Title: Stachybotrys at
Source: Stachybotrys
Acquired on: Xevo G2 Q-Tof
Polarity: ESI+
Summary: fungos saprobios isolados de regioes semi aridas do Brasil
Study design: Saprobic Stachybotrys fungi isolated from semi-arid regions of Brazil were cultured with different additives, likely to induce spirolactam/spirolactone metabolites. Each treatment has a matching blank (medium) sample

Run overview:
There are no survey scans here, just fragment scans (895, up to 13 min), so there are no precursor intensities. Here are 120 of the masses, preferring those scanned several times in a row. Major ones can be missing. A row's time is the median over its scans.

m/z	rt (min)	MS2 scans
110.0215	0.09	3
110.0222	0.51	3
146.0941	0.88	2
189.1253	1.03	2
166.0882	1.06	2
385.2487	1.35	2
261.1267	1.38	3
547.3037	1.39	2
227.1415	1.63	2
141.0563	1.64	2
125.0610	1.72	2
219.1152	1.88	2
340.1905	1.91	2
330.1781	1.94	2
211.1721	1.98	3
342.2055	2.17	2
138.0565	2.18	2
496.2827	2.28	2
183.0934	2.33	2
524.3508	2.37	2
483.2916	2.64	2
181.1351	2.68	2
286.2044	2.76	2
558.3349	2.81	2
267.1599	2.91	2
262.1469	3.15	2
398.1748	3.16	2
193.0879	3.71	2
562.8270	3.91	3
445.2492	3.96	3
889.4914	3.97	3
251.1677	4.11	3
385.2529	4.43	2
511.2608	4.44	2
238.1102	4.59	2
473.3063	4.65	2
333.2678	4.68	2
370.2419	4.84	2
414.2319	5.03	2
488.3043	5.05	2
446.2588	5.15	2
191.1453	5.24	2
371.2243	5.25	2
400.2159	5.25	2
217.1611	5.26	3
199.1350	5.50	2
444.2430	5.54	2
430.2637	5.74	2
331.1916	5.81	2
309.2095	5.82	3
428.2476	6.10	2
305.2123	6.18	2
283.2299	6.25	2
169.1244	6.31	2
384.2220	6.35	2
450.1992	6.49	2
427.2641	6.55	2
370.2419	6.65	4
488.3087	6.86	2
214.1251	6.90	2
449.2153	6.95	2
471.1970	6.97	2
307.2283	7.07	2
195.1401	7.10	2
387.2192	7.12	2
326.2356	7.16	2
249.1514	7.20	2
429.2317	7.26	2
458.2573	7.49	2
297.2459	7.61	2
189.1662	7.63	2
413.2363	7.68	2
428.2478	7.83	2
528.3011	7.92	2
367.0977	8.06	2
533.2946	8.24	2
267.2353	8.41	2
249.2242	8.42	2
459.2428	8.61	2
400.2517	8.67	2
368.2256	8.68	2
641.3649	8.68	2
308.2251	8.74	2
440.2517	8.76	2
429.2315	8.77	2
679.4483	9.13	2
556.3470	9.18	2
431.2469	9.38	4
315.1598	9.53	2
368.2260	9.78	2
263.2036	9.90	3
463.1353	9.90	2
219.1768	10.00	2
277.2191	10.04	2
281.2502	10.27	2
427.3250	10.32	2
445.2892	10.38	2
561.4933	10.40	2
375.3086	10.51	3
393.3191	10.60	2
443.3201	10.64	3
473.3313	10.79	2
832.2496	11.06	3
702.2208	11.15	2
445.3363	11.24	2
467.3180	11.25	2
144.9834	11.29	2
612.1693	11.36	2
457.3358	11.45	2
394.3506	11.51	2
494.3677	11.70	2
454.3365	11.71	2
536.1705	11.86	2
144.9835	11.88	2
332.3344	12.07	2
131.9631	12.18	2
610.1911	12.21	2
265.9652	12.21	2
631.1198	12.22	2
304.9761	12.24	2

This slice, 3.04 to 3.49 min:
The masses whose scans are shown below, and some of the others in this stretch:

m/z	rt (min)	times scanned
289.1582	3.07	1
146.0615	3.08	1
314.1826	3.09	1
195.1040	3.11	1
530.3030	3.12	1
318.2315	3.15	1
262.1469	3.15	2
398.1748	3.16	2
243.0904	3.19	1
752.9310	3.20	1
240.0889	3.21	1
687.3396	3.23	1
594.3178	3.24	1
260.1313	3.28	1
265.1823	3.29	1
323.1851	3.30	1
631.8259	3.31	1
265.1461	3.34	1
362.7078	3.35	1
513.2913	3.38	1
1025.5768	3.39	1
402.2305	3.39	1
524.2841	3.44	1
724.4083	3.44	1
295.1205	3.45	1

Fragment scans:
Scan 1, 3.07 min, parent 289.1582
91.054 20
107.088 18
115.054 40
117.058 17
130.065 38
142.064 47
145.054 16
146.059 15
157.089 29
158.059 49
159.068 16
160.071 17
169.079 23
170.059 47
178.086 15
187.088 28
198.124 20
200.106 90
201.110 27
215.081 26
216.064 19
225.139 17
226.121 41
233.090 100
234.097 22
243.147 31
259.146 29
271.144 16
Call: Likely formula C16H20N2O3 ([M+H]+, ion C16H21N2O3+). Confidence 0.84.
Peak formulas, by exact mass: 271.144 C16H19N2O2+ (loss of H2O); 243.147 C15H19N2O+ (loss of CH2O2); 233.090 C12H13N2O3+ (loss of C4H8); 226.121 C15H16NO+ (loss of CH5NO2); 225.139 C15H17N2+ (loss of CH2O2 + H2O); 216.064 C12H10NO3+ (loss of C4H11N); 215.081 C12H11N2O2+ (loss of C4H10O); 200.106 C13H14NO+ (loss of C3H7NO2); 178.086 C10H12NO2+; 170.059 C11H8NO+; 159.068 C10H9NO+•; 158.059 C10H8NO+; 157.089 C11H11N+•; 146.059 C9H8NO+; 142.064 C10H8N+; 130.065 C9H8N+; 117.058 C8H7N+•; 115.054 C9H7+; 91.054 C7H7+

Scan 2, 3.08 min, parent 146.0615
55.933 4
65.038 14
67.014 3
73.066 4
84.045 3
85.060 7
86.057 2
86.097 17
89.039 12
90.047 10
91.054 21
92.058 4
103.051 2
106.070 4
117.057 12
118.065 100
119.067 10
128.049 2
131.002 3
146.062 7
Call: Composition C9H8NO+; not identified further. Confidence 1.00.
Peak formulas, by exact mass: 118.065 C8H8N+ (loss of CO); 117.057 C8H7N+•; 91.054 C7H7+ (loss of C2HNO); 90.047 C7H6+•; 89.039 C7H5+ (loss of C2H3NO); 65.038 C5H5+ (loss of C4H3NO)

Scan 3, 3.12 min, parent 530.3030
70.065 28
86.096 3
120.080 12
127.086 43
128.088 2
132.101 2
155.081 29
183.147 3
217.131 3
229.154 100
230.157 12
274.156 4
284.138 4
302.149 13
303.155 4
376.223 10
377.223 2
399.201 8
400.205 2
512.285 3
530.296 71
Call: Likely formula C27H39N5O6 ([M+H]+, ion C27H40N5O6+). Confidence 1.00. Class: Polypeptides.
Peak formulas, by exact mass: 530.296 precursor; 399.201 C21H27N4O4+; 376.223 C20H30N3O4+; 302.149 C16H20N3O3+; 229.154 C11H21N2O3+; 155.081 C7H11N2O2+; 127.086 C6H11N2O+; 120.080 C8H10N+; 70.065 C4H8N+
Ranked candidates for C27H39N5O6 [M+H]+: 0.49 CCC(C)C(NC(=O)C1CCCN1C(=O)C(Cc1ccccc1)NC(=O)C1CCCN1C(=O)CN)C(=O)O; 0.21 CC(C)CC(NC(=O)C1CCCN1C(=O)C(Cc1ccccc1)NC(=O)C1CCCN1C(=O)CN)C(=O)O; 0.30 something else

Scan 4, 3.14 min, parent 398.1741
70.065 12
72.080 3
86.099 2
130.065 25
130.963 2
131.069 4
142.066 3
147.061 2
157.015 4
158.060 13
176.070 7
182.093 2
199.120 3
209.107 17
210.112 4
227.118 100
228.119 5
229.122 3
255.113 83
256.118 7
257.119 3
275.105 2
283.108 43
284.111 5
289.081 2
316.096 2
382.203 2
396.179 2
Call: Likely formula C21H23N3O5 ([M+H]+, ion C21H24N3O5+). Confidence 0.91. Class: Carboxylic acids and derivatives.
Peak formulas, by exact mass: 283.108 C16H15N2O3+; 255.113 C15H15N2O2+; 227.118 C14H15N2O+; 209.107 C14H13N2+; 176.070 C10H10NO2+; 158.060 C10H8NO+; 130.065 C9H8N+; 70.065 C4H8N+

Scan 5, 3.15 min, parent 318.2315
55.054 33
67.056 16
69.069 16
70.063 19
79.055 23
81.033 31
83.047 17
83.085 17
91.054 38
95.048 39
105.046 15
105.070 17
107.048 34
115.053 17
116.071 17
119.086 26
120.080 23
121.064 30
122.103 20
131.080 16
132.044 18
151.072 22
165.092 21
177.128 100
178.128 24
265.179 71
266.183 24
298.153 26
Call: Best ion formula, uncertain: C16H32NO5+. A better scan would help confirm this. Confidence 0.84.
Peak formulas, by exact mass: 265.179 C16H25O3+ (loss of 2 H2O + NH3); 121.064 C8H9O+; 119.086 C9H11+; 107.048 C7H7O+; 105.070 C8H9+; 95.048 C6H7O+; 91.054 C7H7+; 83.085 C6H11+; 81.033 C5H5O+; 79.055 C6H7+; 69.069 C5H9+; 55.054 C4H7+

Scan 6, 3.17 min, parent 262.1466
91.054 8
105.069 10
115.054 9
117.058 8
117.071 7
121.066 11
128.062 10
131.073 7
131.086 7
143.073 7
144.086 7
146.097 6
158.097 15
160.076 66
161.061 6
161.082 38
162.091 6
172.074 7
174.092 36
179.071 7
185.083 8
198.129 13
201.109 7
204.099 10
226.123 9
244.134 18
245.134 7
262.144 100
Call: Likely formula C15H19NO3 ([M+H]+, ion C15H20NO3+). Confidence 0.84.
Peak formulas, by exact mass: 262.144 precursor; 244.134 C15H18NO2+ (loss of H2O); 226.123 C15H16NO+ (loss of 2 H2O); 198.129 C14H16N+ (loss of CH2O2 + H2O); 185.083 C12H11NO+•; 179.071 C10H11O3+ (loss of C5H9N); 174.092 C11H12NO+ (loss of C4H8O2); 172.074 C11H10NO+ (loss of C4H10O2); 162.091 C10H12NO+; 161.082 C10H11NO+•; 160.076 C10H10NO+; 158.097 C11H12N+; 146.097 C10H12N+; 143.073 C10H9N+•; 131.086 C10H11+; 131.073 C9H9N+•; 128.062 C10H8+•; 117.058 C8H7N+•; 115.054 C9H7+; 105.069 C8H9+; 91.054 C7H7+
Ranked candidates for C15H19NO3 [M+H]+: 0.43 Psganpene A, CC1=C2CC3(C)C(=CC(O)C(O)C3C)C=C2NC1=O; 0.03 Sterostrein N, CC1(C)CC2C(O)(C1)C(=O)c1cnccc1C2(C)O; 0.54 something else

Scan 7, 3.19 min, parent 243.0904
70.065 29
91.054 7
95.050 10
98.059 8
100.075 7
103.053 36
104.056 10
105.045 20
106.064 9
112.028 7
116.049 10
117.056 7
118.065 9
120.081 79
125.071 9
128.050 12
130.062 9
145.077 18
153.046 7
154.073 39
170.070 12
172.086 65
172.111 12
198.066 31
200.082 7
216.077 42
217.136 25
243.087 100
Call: Likely formula C12H10N4O2 ([M+H]+, ion C12H11N4O2+).

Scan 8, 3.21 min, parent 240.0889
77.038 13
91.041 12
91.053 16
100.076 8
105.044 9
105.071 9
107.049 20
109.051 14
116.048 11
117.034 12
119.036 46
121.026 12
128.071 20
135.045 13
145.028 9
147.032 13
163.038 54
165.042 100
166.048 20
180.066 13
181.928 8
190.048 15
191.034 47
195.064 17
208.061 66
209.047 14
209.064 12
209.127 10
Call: Likely formula C11H13NO5 ([M+H]+, ion C11H14NO5+). Confidence 0.72.
Peak formulas, by exact mass: 208.061 C10H10NO4+ (loss of CH4O); 195.064 C10H11O4+ (loss of CH3NO); 191.034 C10H7O4+; 190.048 C10H8NO3+; 180.066 C9H10NO3+ (loss of C2H4O2); 165.042 C8H7NO3+•; 163.038 C9H7O3+ (loss of C2H7NO2); 147.032 C8H5NO2+•; 145.028 C9H5O2+; 128.071 C6H10NO2+; 119.036 C7H5NO+•; 116.048 C8H6N+; 109.051 C6H7NO+•; 107.049 C7H7O+; 100.076 C5H10NO+; 91.053 C7H7+; 91.041 C6H5N+•; 77.038 C6H5+

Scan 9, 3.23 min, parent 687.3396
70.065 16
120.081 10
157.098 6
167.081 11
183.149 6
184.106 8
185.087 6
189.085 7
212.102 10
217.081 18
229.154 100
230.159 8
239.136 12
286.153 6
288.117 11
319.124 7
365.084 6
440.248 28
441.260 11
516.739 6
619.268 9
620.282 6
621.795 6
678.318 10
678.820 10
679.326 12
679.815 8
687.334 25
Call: Fragments with one fitting formula: 120.081 C8H10N+, 70.065 C4H8N+. Commonly read as 70.065 (proline immonium), though other structures fit.

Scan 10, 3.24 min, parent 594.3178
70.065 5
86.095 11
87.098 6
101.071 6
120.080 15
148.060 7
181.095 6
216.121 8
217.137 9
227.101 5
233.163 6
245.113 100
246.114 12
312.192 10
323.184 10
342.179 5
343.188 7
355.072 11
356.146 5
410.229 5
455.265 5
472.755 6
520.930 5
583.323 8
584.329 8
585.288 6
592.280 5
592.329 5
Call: Fragments with one fitting formula: 120.080 C8H10N+, 101.071 C4H9N2O+. Commonly read as 120.080 (phenylalanine immonium), though other structures fit.

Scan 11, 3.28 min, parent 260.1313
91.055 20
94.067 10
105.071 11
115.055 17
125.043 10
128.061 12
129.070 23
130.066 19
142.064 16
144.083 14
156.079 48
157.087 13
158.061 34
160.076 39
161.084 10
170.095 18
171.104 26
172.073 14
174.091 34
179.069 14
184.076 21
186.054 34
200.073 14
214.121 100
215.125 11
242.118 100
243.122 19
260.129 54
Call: Likely formula C15H17NO3 ([M+H]+, ion C15H18NO3+). Confidence 0.83.
Peak formulas, by exact mass: 260.129 precursor; 242.118 C15H16NO2+ (loss of H2O); 214.121 C14H16NO+ (loss of CH2O2); 186.054 C11H8NO2+ (loss of C4H10O); 184.076 C12H10NO+ (loss of C3H8O2); 179.069 C10H11O3+ (loss of C5H7N); 174.091 C11H12NO+ (loss of C4H6O2); 171.104 C12H13N+•; 160.076 C10H10NO+; 157.087 C11H11N+•; 129.070 C10H9+; 128.061 C10H8+•; 115.055 C9H7+; 105.071 C8H9+; 91.055 C7H7+

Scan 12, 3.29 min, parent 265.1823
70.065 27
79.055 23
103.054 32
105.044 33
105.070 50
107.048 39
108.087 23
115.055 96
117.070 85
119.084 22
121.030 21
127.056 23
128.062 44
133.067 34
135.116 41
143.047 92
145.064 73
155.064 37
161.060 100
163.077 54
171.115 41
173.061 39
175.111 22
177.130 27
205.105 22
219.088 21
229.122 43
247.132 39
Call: Fragments with one fitting formula: 105.070 C8H9+, 79.055 C6H7+.

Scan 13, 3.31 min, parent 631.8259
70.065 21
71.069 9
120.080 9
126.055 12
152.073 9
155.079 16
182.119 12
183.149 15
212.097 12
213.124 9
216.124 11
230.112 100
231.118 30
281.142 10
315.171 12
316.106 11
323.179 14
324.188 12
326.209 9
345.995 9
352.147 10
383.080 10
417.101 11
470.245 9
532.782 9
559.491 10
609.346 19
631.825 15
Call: Fragments with one fitting formula: 120.080 C8H10N+, 70.065 C4H8N+. Commonly read as 70.065 (proline immonium), though other structures fit.

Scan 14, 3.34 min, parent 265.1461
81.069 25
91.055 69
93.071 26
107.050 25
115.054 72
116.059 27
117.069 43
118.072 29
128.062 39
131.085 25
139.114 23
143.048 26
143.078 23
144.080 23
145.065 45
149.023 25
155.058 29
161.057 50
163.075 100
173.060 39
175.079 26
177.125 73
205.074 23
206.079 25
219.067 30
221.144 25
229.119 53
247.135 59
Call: Likely formula C15H20O4 ([M+H]+, ion C15H21O4+). Much of the strong signal is not assigned to this ion.

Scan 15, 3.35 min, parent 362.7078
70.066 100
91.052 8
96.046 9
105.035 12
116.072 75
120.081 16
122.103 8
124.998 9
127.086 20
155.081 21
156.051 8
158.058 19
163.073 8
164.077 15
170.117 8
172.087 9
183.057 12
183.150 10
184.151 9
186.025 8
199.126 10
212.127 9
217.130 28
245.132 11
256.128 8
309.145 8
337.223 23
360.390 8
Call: Fragments with one fitting formula: 120.081 C8H10N+, 70.066 C4H8N+. Commonly read as 120.081 (phenylalanine immonium), 70.066 (proline immonium), though other structures fit.

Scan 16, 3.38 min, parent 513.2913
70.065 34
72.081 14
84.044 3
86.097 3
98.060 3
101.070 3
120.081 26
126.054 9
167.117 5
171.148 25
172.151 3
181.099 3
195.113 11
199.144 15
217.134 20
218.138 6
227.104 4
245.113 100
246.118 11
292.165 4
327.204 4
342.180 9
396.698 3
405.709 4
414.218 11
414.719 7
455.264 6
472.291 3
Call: Fragments with one fitting formula: 120.081 C8H10N+, 72.081 C4H10N+, 70.065 C4H8N+. Commonly read as 120.081 (phenylalanine immonium), 70.065 (proline immonium), though other structures fit.

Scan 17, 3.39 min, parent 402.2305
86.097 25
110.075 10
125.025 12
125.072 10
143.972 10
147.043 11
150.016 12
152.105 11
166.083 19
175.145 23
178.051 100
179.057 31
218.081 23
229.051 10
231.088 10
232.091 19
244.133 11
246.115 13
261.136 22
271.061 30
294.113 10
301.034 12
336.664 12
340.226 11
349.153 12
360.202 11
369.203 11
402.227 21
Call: Best ion formula, uncertain: C23H32NO5+. Confidence 0.51.
Peak formulas, by exact mass: 402.227 precursor; 340.226 C22H30NO2+ (loss of CH2O3); 261.136 C15H19NO3+•; 244.133 C15H18NO2+; 231.088 C13H13NO3+•; 229.051 C13H9O4+; 218.081 C12H12NO3+; 178.051 C9H8NO3+; 147.043 C9H7O2+; 86.097 C5H12N+
Ranked candidates for C23H31NO5 [M+H]+: 0.20 Chartarlactam J, CC1CCC2C(C)(C)C(O)C(O)CC2(C)C12Cc1c(O)cc3c(c1O2)CN=C3O; 0.03 Chartarlactam P, CC1CCC2C(C)(C)C(O)C(O)CC2(C)C12Cc1c(O)cc3c(c1O2)C(O)=NC3; 0.77 something else

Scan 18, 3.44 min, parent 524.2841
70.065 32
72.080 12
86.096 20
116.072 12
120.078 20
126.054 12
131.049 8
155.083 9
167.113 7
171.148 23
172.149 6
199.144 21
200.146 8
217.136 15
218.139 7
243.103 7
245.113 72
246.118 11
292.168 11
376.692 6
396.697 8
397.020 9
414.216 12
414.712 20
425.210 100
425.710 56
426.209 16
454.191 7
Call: Fragments with one fitting formula: 86.096 C5H12N+, 72.080 C4H10N+, 70.065 C4H8N+. Commonly read as 86.096 (leucine or isoleucine immonium), 70.065 (proline immonium), though other structures fit.

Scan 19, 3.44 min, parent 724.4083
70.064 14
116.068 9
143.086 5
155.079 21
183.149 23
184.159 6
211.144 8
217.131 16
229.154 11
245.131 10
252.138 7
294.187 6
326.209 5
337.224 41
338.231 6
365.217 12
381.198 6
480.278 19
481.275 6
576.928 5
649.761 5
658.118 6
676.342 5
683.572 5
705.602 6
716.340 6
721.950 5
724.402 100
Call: Fragments with one fitting formula: 143.086 C11H11+, 70.064 C4H8N+. Commonly read as 70.064 (proline immonium), though other structures fit.

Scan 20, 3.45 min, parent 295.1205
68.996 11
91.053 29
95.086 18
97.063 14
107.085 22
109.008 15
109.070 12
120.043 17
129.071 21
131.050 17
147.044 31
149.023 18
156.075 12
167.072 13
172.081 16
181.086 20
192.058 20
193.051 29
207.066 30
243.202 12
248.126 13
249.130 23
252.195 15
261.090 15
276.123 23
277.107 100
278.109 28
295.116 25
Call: Best ion formula, uncertain: C15H19O6+.

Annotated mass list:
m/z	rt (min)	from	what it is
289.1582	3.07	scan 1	probably C16H20N2O3 [M+H]+
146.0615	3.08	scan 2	C9H8NO+
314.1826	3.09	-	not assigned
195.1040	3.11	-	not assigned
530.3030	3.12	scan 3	probably C27H39N5O6 [M+H]+
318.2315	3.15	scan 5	tentatively C16H32NO5+
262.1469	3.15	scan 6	probably C15H19NO3 [M+H]+
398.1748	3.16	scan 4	probably C21H23N3O5 [M+H]+
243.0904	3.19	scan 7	probably C12H10N4O2 [M+H]+
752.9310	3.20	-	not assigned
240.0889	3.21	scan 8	probably C11H13NO5 [M+H]+
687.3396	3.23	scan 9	not assigned
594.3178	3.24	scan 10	not assigned
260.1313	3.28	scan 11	probably C15H17NO3 [M+H]+
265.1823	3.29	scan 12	not assigned
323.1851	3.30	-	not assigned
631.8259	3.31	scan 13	not assigned
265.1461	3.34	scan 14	probably C15H20O4 [M+H]+ (the spectrum may be mixed)
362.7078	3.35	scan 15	not assigned
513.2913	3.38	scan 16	not assigned
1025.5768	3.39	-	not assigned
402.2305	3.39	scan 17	tentatively C23H32NO5+
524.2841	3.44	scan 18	not assigned
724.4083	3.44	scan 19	not assigned
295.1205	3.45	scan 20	tentatively C15H19O6+